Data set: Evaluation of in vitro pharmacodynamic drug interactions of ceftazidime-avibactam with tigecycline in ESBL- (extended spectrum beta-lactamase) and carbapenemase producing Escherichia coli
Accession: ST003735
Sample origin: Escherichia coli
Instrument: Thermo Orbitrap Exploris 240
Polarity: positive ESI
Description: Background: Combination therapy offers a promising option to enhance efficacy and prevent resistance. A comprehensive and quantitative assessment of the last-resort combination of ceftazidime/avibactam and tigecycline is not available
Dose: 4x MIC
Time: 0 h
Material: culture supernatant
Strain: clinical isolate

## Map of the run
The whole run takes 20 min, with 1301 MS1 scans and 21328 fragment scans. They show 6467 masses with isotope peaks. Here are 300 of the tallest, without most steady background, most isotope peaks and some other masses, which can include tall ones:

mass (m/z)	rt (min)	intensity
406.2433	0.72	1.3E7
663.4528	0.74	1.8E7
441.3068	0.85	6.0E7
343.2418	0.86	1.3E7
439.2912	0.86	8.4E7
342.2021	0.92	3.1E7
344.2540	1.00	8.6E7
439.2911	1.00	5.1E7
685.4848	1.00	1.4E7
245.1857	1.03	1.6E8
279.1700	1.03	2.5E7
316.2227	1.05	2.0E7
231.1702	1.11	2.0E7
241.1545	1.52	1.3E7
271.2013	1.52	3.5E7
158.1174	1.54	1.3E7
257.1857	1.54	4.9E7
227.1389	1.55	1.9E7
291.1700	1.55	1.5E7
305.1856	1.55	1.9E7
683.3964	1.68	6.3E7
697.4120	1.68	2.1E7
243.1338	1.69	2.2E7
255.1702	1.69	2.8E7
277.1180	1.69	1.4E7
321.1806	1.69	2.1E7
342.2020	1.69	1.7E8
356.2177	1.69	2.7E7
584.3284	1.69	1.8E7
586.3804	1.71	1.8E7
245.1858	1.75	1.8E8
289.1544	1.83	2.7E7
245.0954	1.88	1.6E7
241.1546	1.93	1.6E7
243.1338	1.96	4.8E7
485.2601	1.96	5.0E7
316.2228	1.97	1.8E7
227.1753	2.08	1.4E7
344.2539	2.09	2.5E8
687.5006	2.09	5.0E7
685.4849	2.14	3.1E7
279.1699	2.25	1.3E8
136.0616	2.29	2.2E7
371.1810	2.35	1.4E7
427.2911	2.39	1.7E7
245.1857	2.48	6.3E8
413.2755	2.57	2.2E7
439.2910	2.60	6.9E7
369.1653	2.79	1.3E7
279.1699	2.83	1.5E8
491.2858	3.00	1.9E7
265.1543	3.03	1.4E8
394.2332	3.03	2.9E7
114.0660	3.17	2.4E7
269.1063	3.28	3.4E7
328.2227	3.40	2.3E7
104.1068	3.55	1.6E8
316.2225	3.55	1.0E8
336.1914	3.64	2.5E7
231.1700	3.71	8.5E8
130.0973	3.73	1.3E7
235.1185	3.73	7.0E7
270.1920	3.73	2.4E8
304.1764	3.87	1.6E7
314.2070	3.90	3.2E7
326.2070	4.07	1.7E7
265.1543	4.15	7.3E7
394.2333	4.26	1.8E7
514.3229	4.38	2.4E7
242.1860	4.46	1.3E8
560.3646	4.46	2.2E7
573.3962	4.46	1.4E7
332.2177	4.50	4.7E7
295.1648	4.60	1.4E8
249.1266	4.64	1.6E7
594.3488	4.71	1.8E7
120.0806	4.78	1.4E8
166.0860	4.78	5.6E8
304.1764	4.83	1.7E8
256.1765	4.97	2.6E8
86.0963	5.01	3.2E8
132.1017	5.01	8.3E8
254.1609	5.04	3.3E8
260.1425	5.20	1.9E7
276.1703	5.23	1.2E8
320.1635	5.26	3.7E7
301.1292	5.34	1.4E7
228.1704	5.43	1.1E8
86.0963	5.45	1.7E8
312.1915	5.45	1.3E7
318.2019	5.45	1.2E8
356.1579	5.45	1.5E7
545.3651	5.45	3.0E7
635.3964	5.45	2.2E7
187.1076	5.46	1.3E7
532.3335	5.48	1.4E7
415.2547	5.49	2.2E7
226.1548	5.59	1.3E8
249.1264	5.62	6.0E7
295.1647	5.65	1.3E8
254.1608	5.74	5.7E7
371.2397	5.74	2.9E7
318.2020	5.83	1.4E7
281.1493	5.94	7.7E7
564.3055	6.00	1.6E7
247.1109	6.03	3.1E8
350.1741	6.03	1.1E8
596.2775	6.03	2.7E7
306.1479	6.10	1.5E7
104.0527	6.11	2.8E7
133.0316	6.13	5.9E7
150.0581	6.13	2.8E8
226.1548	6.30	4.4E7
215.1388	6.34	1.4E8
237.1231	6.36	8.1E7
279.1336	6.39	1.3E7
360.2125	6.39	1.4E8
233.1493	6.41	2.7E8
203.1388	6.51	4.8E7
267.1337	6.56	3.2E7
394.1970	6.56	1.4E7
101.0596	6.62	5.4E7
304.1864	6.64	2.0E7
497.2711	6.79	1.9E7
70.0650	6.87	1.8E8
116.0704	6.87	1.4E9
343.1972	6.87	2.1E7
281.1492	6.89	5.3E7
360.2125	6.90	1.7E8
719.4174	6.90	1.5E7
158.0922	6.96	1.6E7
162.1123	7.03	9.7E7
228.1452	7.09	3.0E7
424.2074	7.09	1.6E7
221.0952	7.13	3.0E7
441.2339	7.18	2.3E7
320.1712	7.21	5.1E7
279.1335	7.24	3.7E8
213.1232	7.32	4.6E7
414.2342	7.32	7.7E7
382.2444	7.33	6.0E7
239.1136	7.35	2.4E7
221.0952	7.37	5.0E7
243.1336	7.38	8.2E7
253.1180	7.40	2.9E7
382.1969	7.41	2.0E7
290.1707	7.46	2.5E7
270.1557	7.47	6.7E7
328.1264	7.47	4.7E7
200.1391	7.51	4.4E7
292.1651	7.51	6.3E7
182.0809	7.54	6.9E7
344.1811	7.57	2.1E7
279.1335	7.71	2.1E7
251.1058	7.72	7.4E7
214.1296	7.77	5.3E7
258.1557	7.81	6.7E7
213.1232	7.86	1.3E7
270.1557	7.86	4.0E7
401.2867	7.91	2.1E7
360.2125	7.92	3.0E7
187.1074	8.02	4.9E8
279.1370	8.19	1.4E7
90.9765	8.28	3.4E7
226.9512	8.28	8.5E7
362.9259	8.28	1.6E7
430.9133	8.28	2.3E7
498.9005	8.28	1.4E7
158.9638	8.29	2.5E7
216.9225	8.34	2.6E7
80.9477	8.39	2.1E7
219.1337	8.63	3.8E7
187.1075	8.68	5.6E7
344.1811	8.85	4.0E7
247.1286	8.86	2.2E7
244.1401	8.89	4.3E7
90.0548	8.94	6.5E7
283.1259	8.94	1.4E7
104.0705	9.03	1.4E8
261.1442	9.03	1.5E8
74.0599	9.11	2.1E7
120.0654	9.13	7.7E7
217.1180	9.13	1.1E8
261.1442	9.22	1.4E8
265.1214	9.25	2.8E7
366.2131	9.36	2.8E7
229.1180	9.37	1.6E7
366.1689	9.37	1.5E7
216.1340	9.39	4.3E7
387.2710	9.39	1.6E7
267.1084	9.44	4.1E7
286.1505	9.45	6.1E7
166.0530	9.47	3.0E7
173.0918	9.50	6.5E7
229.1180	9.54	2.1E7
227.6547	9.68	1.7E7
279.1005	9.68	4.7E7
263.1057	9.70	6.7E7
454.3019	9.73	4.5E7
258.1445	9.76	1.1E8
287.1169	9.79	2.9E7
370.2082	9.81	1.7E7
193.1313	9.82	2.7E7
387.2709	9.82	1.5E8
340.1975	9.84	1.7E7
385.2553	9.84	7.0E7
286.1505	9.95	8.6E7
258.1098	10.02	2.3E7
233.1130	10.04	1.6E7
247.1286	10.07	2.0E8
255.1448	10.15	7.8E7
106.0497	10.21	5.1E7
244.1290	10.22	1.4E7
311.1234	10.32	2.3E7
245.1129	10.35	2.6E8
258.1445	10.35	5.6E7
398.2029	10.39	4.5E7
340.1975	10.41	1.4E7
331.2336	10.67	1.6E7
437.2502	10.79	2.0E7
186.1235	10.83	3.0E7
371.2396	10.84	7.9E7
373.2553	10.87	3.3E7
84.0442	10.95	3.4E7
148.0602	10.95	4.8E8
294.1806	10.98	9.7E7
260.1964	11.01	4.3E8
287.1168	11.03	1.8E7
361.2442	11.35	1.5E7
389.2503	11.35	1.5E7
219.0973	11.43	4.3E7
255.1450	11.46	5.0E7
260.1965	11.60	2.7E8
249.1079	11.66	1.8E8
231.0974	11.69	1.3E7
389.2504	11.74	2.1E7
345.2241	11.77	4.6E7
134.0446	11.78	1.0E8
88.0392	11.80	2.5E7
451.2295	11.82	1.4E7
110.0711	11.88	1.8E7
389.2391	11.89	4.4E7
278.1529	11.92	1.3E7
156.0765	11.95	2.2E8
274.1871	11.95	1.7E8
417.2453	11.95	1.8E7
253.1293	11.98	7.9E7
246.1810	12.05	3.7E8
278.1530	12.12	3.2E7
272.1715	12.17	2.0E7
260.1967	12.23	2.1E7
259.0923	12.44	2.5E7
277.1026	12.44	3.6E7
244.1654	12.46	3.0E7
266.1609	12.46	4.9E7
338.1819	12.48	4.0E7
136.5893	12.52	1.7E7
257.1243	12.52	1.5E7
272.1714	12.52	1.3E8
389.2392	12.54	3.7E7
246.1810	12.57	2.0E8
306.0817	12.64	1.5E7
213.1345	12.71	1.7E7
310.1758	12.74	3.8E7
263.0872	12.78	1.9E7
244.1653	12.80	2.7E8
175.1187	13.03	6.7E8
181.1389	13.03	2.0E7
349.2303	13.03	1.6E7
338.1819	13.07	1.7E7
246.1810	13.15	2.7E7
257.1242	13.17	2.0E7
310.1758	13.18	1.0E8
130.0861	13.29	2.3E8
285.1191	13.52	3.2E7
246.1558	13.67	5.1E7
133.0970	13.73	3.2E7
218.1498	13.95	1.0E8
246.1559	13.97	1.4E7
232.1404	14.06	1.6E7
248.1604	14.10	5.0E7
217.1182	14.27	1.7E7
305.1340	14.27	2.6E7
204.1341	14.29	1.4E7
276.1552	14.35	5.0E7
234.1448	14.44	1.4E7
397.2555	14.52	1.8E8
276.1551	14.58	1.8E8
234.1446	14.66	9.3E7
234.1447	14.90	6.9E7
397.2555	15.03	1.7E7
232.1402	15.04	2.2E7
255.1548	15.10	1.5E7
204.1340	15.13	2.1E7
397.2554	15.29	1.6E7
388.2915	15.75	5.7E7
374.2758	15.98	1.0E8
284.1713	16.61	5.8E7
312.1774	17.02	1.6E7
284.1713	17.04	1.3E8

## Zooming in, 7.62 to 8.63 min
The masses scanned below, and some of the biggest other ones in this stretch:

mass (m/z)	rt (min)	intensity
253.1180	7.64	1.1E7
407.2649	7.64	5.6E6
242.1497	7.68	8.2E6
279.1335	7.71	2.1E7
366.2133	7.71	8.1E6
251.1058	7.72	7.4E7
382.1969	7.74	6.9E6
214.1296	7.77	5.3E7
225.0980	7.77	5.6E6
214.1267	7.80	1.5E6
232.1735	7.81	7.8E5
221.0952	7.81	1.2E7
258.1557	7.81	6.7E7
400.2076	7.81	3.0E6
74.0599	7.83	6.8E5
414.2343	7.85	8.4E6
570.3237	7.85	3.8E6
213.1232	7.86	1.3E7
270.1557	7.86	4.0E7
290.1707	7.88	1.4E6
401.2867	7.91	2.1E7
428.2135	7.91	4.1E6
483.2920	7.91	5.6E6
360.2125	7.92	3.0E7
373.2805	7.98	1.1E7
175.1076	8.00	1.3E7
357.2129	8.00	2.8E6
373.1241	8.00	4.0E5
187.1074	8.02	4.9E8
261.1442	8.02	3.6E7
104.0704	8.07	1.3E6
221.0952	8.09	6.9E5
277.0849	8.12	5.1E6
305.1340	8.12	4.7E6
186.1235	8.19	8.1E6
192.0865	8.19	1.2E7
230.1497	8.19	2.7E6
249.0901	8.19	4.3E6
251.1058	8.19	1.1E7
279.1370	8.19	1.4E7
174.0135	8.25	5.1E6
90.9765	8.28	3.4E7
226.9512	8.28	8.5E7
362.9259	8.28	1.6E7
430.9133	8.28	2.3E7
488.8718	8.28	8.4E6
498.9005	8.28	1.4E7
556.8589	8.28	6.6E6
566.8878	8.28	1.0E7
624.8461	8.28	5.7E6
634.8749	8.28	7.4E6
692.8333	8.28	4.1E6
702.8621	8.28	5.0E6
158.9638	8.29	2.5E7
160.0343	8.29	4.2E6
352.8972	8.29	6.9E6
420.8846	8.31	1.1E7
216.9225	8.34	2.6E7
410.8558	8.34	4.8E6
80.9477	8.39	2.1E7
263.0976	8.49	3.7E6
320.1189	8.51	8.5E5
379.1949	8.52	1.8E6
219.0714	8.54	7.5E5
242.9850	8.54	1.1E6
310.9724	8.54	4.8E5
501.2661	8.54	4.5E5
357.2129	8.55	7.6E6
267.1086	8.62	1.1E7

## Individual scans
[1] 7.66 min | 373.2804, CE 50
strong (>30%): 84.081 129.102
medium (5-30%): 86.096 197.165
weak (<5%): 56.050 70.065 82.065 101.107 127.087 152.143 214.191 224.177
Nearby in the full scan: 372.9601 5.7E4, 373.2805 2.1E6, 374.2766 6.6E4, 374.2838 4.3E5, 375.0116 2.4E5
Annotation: [M+H]+ of C18H36N4O4; a weak lead is Leu-Lys-Leu, CC(C)CC(N)C(=O)NC(CCCCN)C(=O)NC(CC(C)C)C(=O)O or something close to it. (p = 0.53).
Annotated peaks: 70.065 C4H8N+; 84.081 C5H10N+; 86.096 C5H12N+; 129.102 C6H13N2O+; 197.165 C11H21N2O+

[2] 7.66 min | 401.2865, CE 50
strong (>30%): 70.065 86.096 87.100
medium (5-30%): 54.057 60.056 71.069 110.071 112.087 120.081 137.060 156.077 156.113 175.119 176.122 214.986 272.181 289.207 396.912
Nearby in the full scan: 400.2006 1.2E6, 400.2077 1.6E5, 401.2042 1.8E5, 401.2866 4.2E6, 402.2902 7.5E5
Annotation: [M+H]+ of C18H36N6O4; a weak lead is leucylisoleucylarginine, CCC(C)C(NC(=O)C(N)CC(C)C)C(=O)NC(CCCN=C(N)N)C(=O)O or something close to it. (p = 0.57).
Annotated peaks: 70.065 C4H8N+; 86.096 C5H12N+; 110.071 C5H8N3+; 112.087 C5H10N3+; 120.081 C8H10N+; 137.060 C8H9O2+; 156.077 C6H10N3O2+; 156.113 C7H14N3O+; 175.119 C6H15N4O2+

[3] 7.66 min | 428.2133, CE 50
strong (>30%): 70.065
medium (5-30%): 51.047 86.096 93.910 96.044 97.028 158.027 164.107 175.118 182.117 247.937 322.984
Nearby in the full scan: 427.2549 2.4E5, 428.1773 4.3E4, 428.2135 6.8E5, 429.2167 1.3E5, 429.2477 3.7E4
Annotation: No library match. Candidate ion formulas, none certain: C17H34NO11+ 0.11. By mass alone: 164.107 C10H14NO+, 97.028 C5H5O2+, 96.044 C5H6NO+, 86.096 C5H12N+, 70.065 C4H8N+. Often a marker: 86.096 (leucine or isoleucine immonium), 70.065 (proline immonium); isomers are possible.

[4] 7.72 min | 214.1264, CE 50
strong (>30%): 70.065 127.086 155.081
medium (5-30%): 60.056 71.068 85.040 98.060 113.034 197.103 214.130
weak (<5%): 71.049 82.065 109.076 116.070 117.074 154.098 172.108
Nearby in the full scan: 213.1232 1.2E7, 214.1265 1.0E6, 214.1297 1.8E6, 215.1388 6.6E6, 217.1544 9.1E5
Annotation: [M+H]+ of C10H16N2O3; a weak lead is Pro-Pro, O=C(O)C1CCCN1C(=O)C1CCCN1 or something close to it. The selected precursor is its M+1 isotope peak. (p = 0.54) The spectrum may be mixed.

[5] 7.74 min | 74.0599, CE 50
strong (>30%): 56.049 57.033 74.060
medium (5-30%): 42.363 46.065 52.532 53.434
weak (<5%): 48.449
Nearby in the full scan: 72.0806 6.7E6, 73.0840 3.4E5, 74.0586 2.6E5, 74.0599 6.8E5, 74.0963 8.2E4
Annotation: Ion C3H8NO+, likely [M+H]+ of C3H7NO; structure open. (p = 0.89).
Annotated peaks: 46.065 C2H8N+; 56.049 C3H6N+; 57.033 C3H5O+; 74.060 precursor
Ranked candidates for C3H7NO [M+H]+: Aminoacetone, CC(=O)CN 0.39; Propanamide, CCC(N)=O 0.09; 2-aminoprop-2-en-1-ol, C=C(N)CO 0.03; something else 0.49

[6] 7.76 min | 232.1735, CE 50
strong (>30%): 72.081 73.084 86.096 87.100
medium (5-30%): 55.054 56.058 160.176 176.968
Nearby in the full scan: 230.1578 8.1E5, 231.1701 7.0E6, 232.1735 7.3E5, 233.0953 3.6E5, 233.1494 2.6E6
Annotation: [M+H]+ of C11H22N2O3; a weak lead is ValylIsoleucine, CCC(C)C(NC(=O)C(N)C(C)C)C(=O)O or something close to it. The selected precursor is its M+1 isotope peak. (p = 0.51)

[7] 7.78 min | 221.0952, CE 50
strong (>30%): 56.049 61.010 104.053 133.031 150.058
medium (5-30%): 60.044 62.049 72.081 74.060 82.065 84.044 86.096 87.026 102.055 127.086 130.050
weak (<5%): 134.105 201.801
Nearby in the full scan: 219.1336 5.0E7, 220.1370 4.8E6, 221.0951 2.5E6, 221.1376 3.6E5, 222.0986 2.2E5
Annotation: Likely Alanyl-methionine, CSCCC(NC(=O)C(C)N)C(=O)O or a close isomer (C8H16N2O3S, [M+H]+). (p = 0.75).
Annotated peaks: 56.049 C3H6N+; 60.044 C2H6NO+; 61.010 C2H5S+; 72.081 C4H10N+; 74.060 C3H8NO+; 82.065 C5H8N+; 84.044 C4H6NO+; 86.096 C5H12N+; 87.026 C4H7S+; 102.055 C4H8NO2+; 104.053 C4H10NS+; 127.086 C6H11N2O+; 130.050 C5H8NO3+; 133.031 C5H9O2S+; 150.058 C5H12NO2S+

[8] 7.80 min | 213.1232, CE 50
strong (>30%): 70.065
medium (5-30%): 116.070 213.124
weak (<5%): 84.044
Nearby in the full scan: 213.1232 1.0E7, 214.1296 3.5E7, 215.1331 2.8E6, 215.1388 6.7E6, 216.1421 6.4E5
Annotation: [M+H]+ of C10H16N2O3; a weak lead is Pro-Pro, O=C(O)C1CCCN1C(=O)C1CCCN1 or something close to it. (p = 0.68).
Annotated peaks: 70.065 C4H8N+; 116.070 C5H10NO2+; 213.124 precursor

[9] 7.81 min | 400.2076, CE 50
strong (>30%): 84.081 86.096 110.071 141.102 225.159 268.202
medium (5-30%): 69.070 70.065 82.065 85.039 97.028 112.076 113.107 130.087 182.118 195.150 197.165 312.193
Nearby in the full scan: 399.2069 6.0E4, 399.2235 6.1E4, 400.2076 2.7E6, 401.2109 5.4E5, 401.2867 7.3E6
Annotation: Best ion formula, uncertain: C18H30N3O7+. This ion alone may not settle the call. (p = 0.86).
Annotated peaks: 69.070 C5H9+; 70.065 C4H8N+; 82.065 C5H8N+; 84.081 C5H10N+; 85.039 C3H5N2O+; 86.096 C5H12N+; 97.028 C5H5O2+; 110.071 C5H8N3+; 112.076 C6H10NO+; 113.107 C6H13N2+; 130.087 C6H12NO2+; 141.102 C7H13N2O+; 182.118 C10H16NO2+; 195.150 C11H19N2O+; 197.165 C11H21N2O+; 225.159 C12H21N2O2+; 268.202 C14H26N3O2+; 312.193 C17H28O5+•

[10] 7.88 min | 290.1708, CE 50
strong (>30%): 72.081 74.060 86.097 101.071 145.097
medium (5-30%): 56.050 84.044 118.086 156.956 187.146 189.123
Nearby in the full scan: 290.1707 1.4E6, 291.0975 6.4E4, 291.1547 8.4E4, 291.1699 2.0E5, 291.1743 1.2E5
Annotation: Ion C12H24N3O5+, likely [M+H]+ of C12H23N3O5; structure open. (p = 0.99).
Annotated peaks: 56.050 C3H6N+; 72.081 C4H10N+; 74.060 C3H8NO+; 84.044 C4H6NO+; 86.097 C5H12N+; 101.071 C4H9N2O+; 118.086 C5H12NO2+; 145.097 C6H13N2O2+; 189.123 C8H17N2O3+
Ranked candidates for C12H23N3O5 [M+H]+: Thr-Ala-Val, CC(NC(=O)C(N)C(C)O)C(=O)NC(C(=O)O)C(C)C 0.45; Ala-Thr-Val, CC(N)C(=O)NC(C(=O)NC(C(=O)O)C(C)C)C(C)O 0.06; Thr-Val-Ala, CC(NC(=O)C(NC(=O)C(N)C(C)O)C(C)C)C(=O)O 0.04; something else 0.45

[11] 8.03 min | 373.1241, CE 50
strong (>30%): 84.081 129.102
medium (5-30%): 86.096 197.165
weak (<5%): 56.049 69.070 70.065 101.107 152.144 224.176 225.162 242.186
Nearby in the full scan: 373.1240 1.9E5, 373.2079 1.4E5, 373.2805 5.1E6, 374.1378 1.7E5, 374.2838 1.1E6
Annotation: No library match. Candidate ion formulas, none certain: C15H21N2O9+ 0.74. If right, neutral C15H20N2O9, [M+H]+. Assuming C15H21N2O9+: peaks explained: 129.102 C6H13N2O+, 86.096 C5H12N+, 84.081 C5H10N+. The spectrum may be mixed.

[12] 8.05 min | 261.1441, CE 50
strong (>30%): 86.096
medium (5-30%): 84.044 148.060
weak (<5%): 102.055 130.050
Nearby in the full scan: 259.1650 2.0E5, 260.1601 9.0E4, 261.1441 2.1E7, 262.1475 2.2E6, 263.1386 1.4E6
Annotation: Likely Leu-Glu, CC(C)CC(N)C(=O)NC(CCC(=O)O)C(=O)O or a close isomer (C11H20N2O5, [M+H]+). (p = 0.88). Class: Carboxylic acids and derivatives.
Annotated peaks: 84.044 C4H6NO+; 86.096 C5H12N+; 130.050 C5H8NO3+; 148.060 C5H10NO4+

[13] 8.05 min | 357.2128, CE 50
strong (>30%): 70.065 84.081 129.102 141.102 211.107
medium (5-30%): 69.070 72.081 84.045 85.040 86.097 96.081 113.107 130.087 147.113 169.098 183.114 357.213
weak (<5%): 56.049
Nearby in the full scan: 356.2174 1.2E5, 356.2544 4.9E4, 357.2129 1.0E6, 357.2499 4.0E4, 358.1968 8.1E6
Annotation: Ion C16H29N4O5+, likely [M+H]+ of C16H28N4O5; structure open. (p = 0.73).
Annotated peaks: 56.049 C3H6N+; 69.070 C5H9+; 70.065 C4H8N+; 72.081 C4H10N+; 84.045 C4H6NO+; 84.081 C5H10N+; 85.040 C3H5N2O+; 86.097 C5H12N+; 96.081 C6H10N+; 113.107 C6H13N2+; 129.102 C6H13N2O+; 130.087 C6H12NO2+; 141.102 C7H13N2O+; 147.113 C6H15N2O2+; 211.107 C10H15N2O3+; 357.213 precursor
Ranked candidates for C16H28N4O5 [M+H]+: PyroGlu-Val-Lys, CC(C)C(NC(=O)C1CCC(=O)N1)C(=O)NC(CCCCN)C(=O)O 0.26; something else 0.74

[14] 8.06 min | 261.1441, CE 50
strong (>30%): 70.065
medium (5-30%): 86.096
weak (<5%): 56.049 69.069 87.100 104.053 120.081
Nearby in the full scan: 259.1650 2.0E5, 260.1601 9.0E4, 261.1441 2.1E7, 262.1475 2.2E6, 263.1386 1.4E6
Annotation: Ion formula C11H21N2O5+; adduct and structure open. A better scan would help confirm this. (p = 0.98).
Annotated peaks: 70.065 C4H8N+; 86.096 C5H12N+

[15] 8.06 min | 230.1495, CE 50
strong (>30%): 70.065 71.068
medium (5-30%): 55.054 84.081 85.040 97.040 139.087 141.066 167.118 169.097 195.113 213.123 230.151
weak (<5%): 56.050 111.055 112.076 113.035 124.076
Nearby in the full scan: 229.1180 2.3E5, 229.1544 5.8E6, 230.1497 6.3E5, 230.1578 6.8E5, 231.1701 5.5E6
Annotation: Best ion formula, uncertain: C10H20N3O3+. (p = 0.52) The spectrum may be mixed.
Annotated peaks: 55.054 C4H7+; 56.050 C3H6N+; 70.065 C4H8N+; 84.081 C5H10N+; 85.040 C3H5N2O+; 97.040 C4H5N2O+; 111.055 C5H7N2O+; 112.076 C6H10NO+; 113.035 C4H5N2O2+; 124.076 C7H10NO+; 139.087 C7H11N2O+; 141.066 C6H9N2O2+; 167.118 C9H15N2O+; 169.097 C8H13N2O2+; 195.113 C10H15N2O2+; 213.123 C10H17N2O3+; 230.151 precursor

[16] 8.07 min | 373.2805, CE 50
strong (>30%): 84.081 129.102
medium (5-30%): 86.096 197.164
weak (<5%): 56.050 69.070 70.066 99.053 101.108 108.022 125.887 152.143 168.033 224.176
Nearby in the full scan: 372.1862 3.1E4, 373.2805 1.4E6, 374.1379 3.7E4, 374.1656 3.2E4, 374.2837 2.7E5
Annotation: [M+H]+ of C18H36N4O4; a weak lead is Leu-Lys-Leu, CC(C)CC(N)C(=O)NC(CCCCN)C(=O)NC(CC(C)C)C(=O)O or something close to it. (p = 0.53).
Annotated peaks: 56.050 C3H6N+; 84.081 C5H10N+; 86.096 C5H12N+; 101.108 C5H13N2+; 129.102 C6H13N2O+

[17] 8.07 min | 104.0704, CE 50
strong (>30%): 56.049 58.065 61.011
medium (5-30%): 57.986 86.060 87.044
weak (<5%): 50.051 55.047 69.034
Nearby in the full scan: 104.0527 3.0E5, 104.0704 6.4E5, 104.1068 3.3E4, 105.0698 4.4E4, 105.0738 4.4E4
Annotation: Ion C4H10NO2+, likely [M+H]+ of C4H9NO2; structure open. (p = 0.85).
Annotated peaks: 56.049 C3H6N+; 58.065 C3H8N+; 69.034 C4H5O+; 86.060 C4H8NO+; 87.044 C4H7O2+
Ranked candidates for C4H9NO2 [M+H]+: (3-aminooxetan-3-yl)methanol, NC1(CO)COC1 0.11; something else 0.89

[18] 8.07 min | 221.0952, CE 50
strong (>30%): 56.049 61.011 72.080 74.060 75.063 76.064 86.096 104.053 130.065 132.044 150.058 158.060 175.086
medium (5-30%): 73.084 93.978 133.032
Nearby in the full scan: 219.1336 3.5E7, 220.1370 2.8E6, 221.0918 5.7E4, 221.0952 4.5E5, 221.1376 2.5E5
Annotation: [M+H]+ of C8H16N2O3S; a weak lead is Alanyl-methionine, CSCCC(NC(=O)C(C)N)C(=O)O or something close to it. (p = 0.51).
Annotated peaks: 56.049 C3H6N+; 61.011 C2H5S+; 72.080 C4H10N+; 74.060 C3H8NO+; 86.096 C5H12N+; 104.053 C4H10NS+; 133.032 C5H9O2S+; 150.058 C5H12NO2S+

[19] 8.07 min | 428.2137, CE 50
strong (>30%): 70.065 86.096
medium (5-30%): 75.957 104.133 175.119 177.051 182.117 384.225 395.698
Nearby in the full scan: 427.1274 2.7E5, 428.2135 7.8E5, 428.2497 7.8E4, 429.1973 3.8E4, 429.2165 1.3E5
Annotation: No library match. Formula: undetermined. Neutral losses: CO2 to 384.225. By mass alone: 86.096 C5H12N+, 70.065 C4H8N+. Often a marker: 86.096 (leucine or isoleucine immonium), 70.065 (proline immonium); isomers are possible.

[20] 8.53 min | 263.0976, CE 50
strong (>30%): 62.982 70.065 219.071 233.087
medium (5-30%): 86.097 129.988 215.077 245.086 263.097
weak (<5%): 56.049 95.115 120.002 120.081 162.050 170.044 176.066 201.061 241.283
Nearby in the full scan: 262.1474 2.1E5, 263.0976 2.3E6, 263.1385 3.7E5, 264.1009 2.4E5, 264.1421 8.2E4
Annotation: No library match. Formula: undetermined. Neutral losses: CH2O to 233.087. By mass alone: 70.065 C4H8N+. Often a marker: 70.065 (proline immonium); isomers are possible.

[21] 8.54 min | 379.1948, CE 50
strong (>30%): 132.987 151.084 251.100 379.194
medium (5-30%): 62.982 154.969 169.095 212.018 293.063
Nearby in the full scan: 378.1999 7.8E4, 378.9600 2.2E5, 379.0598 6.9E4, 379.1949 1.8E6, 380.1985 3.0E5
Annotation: Best ion formula, uncertain: C16H28N4NaO5+. (p = 0.54).
Annotated peaks: 132.987 C2HN2O5+; 151.084 C6H12N2NaO+; 154.969 C2N2NaO5+; 169.095 C6H14N2NaO2+; 251.100 C10H16N2NaO4+; 379.194 precursor
Ranked candidates for C16H28N4O5 [M+Na]+: PyroGlu-Val-Lys, CC(C)C(NC(=O)C1CCC(=O)N1)C(=O)NC(CCCCN)C(=O)O 0.21; something else 0.79

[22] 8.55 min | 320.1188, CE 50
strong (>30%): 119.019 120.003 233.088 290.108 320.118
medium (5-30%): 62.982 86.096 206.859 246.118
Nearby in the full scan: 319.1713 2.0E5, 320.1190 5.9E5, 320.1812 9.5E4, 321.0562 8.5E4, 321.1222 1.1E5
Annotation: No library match. Formula: undetermined. Neutral losses: CH2O to 290.108, C2H2O3 to 246.118. By mass alone: 86.096 C5H12N+. Often a marker: 86.096 (leucine or isoleucine immonium); isomers are possible.

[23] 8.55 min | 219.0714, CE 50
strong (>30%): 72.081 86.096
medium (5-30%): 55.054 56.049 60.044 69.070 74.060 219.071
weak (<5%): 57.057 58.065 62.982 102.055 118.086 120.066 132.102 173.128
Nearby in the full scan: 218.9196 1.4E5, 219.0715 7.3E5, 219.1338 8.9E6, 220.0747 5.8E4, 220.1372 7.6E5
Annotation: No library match. Formula: undetermined. By mass alone: 60.044 C2H6NO+. The spectrum may be mixed.

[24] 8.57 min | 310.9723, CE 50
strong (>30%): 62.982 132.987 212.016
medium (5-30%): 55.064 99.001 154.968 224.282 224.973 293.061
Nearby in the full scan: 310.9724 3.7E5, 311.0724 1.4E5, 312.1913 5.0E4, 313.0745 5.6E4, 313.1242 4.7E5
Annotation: Likely inorganic or metal-containing ion. (p = 0.80)

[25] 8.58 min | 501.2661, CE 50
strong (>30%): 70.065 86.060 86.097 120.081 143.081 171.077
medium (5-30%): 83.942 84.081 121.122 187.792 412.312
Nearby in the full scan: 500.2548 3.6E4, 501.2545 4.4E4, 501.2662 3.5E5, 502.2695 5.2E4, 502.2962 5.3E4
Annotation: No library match. Formula: undetermined. By mass alone: 143.081 C6H11N2O2+, 120.081 C8H10N+, 86.097 C5H12N+, 86.060 C4H8NO+, 84.081 C5H10N+, 70.065 C4H8N+. Often a marker: 120.081 (phenylalanine immonium), 86.097 (leucine or isoleucine immonium), 84.081 (lysine or pipecolate immonium); isomers are possible.

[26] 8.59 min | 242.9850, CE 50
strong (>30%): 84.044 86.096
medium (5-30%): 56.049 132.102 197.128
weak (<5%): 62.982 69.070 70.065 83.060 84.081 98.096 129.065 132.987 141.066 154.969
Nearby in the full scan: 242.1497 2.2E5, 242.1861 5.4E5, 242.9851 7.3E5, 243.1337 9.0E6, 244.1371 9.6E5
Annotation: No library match. Formula: undetermined. The spectrum may be mixed.

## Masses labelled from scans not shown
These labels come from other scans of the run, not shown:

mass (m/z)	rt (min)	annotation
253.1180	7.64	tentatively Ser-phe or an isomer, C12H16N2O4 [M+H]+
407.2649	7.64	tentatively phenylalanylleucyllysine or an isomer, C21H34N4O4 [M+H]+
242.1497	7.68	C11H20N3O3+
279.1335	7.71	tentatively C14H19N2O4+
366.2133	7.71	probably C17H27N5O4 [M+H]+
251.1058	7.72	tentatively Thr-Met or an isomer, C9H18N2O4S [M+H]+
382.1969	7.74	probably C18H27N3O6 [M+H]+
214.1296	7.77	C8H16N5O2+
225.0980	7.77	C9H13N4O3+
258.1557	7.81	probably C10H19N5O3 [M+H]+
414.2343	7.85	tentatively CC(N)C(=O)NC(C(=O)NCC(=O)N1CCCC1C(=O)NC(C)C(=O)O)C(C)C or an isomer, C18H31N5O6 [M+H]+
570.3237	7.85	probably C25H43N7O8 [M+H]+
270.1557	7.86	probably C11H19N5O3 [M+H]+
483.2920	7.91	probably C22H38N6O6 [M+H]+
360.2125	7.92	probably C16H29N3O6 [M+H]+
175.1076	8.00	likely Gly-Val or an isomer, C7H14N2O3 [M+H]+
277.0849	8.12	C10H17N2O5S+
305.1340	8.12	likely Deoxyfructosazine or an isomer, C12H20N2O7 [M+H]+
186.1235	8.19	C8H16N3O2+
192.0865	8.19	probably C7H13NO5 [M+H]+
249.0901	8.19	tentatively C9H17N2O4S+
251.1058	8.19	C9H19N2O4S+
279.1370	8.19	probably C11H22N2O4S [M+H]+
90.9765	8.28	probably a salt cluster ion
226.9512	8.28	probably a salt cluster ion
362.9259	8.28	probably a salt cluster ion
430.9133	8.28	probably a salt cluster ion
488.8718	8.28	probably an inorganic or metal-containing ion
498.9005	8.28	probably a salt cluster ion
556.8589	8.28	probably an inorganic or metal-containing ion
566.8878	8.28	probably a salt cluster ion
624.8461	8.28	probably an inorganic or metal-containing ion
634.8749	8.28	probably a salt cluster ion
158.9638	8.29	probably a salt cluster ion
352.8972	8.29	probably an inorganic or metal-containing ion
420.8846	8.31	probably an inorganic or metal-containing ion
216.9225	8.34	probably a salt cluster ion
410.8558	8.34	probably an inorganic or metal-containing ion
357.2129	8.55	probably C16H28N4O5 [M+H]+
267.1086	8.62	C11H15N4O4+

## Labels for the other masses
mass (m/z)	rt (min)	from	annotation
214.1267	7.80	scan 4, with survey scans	probably an isotope peak of 213.1232
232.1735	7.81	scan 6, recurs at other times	perhaps an isotope peak of C11H23N2O3+ (perhaps background, or a peak's tail)
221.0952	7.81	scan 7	likely Alanyl-methionine or an isomer, C8H16N2O3S [M+H]+
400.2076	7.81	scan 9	tentatively C18H30N3O7+
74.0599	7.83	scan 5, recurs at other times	probably C3H7NO [M+H]+ (perhaps background, or a peak's tail)
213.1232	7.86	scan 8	tentatively Pro-Pro or an isomer, C10H16N2O3 [M+H]+
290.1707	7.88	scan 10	probably C12H23N3O5 [M+H]+
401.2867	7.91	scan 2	tentatively leucylisoleucylarginine or an isomer, C18H36N6O4 [M+H]+
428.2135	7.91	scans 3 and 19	not assigned
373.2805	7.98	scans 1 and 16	tentatively Leu-Lys-Leu or an isomer, C18H36N4O4 [M+H]+
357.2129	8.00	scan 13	probably C16H28N4O5 [M+H]+
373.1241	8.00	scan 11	not assigned
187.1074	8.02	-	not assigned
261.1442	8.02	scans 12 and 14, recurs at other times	likely Leu-Glu or an isomer, C11H20N2O5 [M+H]+ (perhaps background, or a peak's tail)
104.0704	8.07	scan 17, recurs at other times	probably C4H9NO2 [M+H]+ (perhaps background, or a peak's tail)
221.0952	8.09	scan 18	tentatively Alanyl-methionine or an isomer, C8H16N2O3S [M+H]+
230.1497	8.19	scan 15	tentatively C10H20N3O3+ (the spectrum may be mixed)
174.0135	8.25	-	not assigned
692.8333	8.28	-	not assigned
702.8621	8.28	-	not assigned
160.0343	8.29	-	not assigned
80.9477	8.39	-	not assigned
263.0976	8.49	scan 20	not assigned
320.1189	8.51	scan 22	not assigned
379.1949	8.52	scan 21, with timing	probably [M+Na]+ of the molecule that gives 357.2129 (C16H28N4O5)
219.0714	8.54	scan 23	not assigned
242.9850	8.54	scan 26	not assigned
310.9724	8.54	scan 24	probably an inorganic or metal-containing ion
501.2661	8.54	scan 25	not assigned

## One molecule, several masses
- At 8.55 min, 2 masses probably come from one molecule, C16H28N4O5: 357.2129 [M+H]+ and 379.1949 [M+Na]+.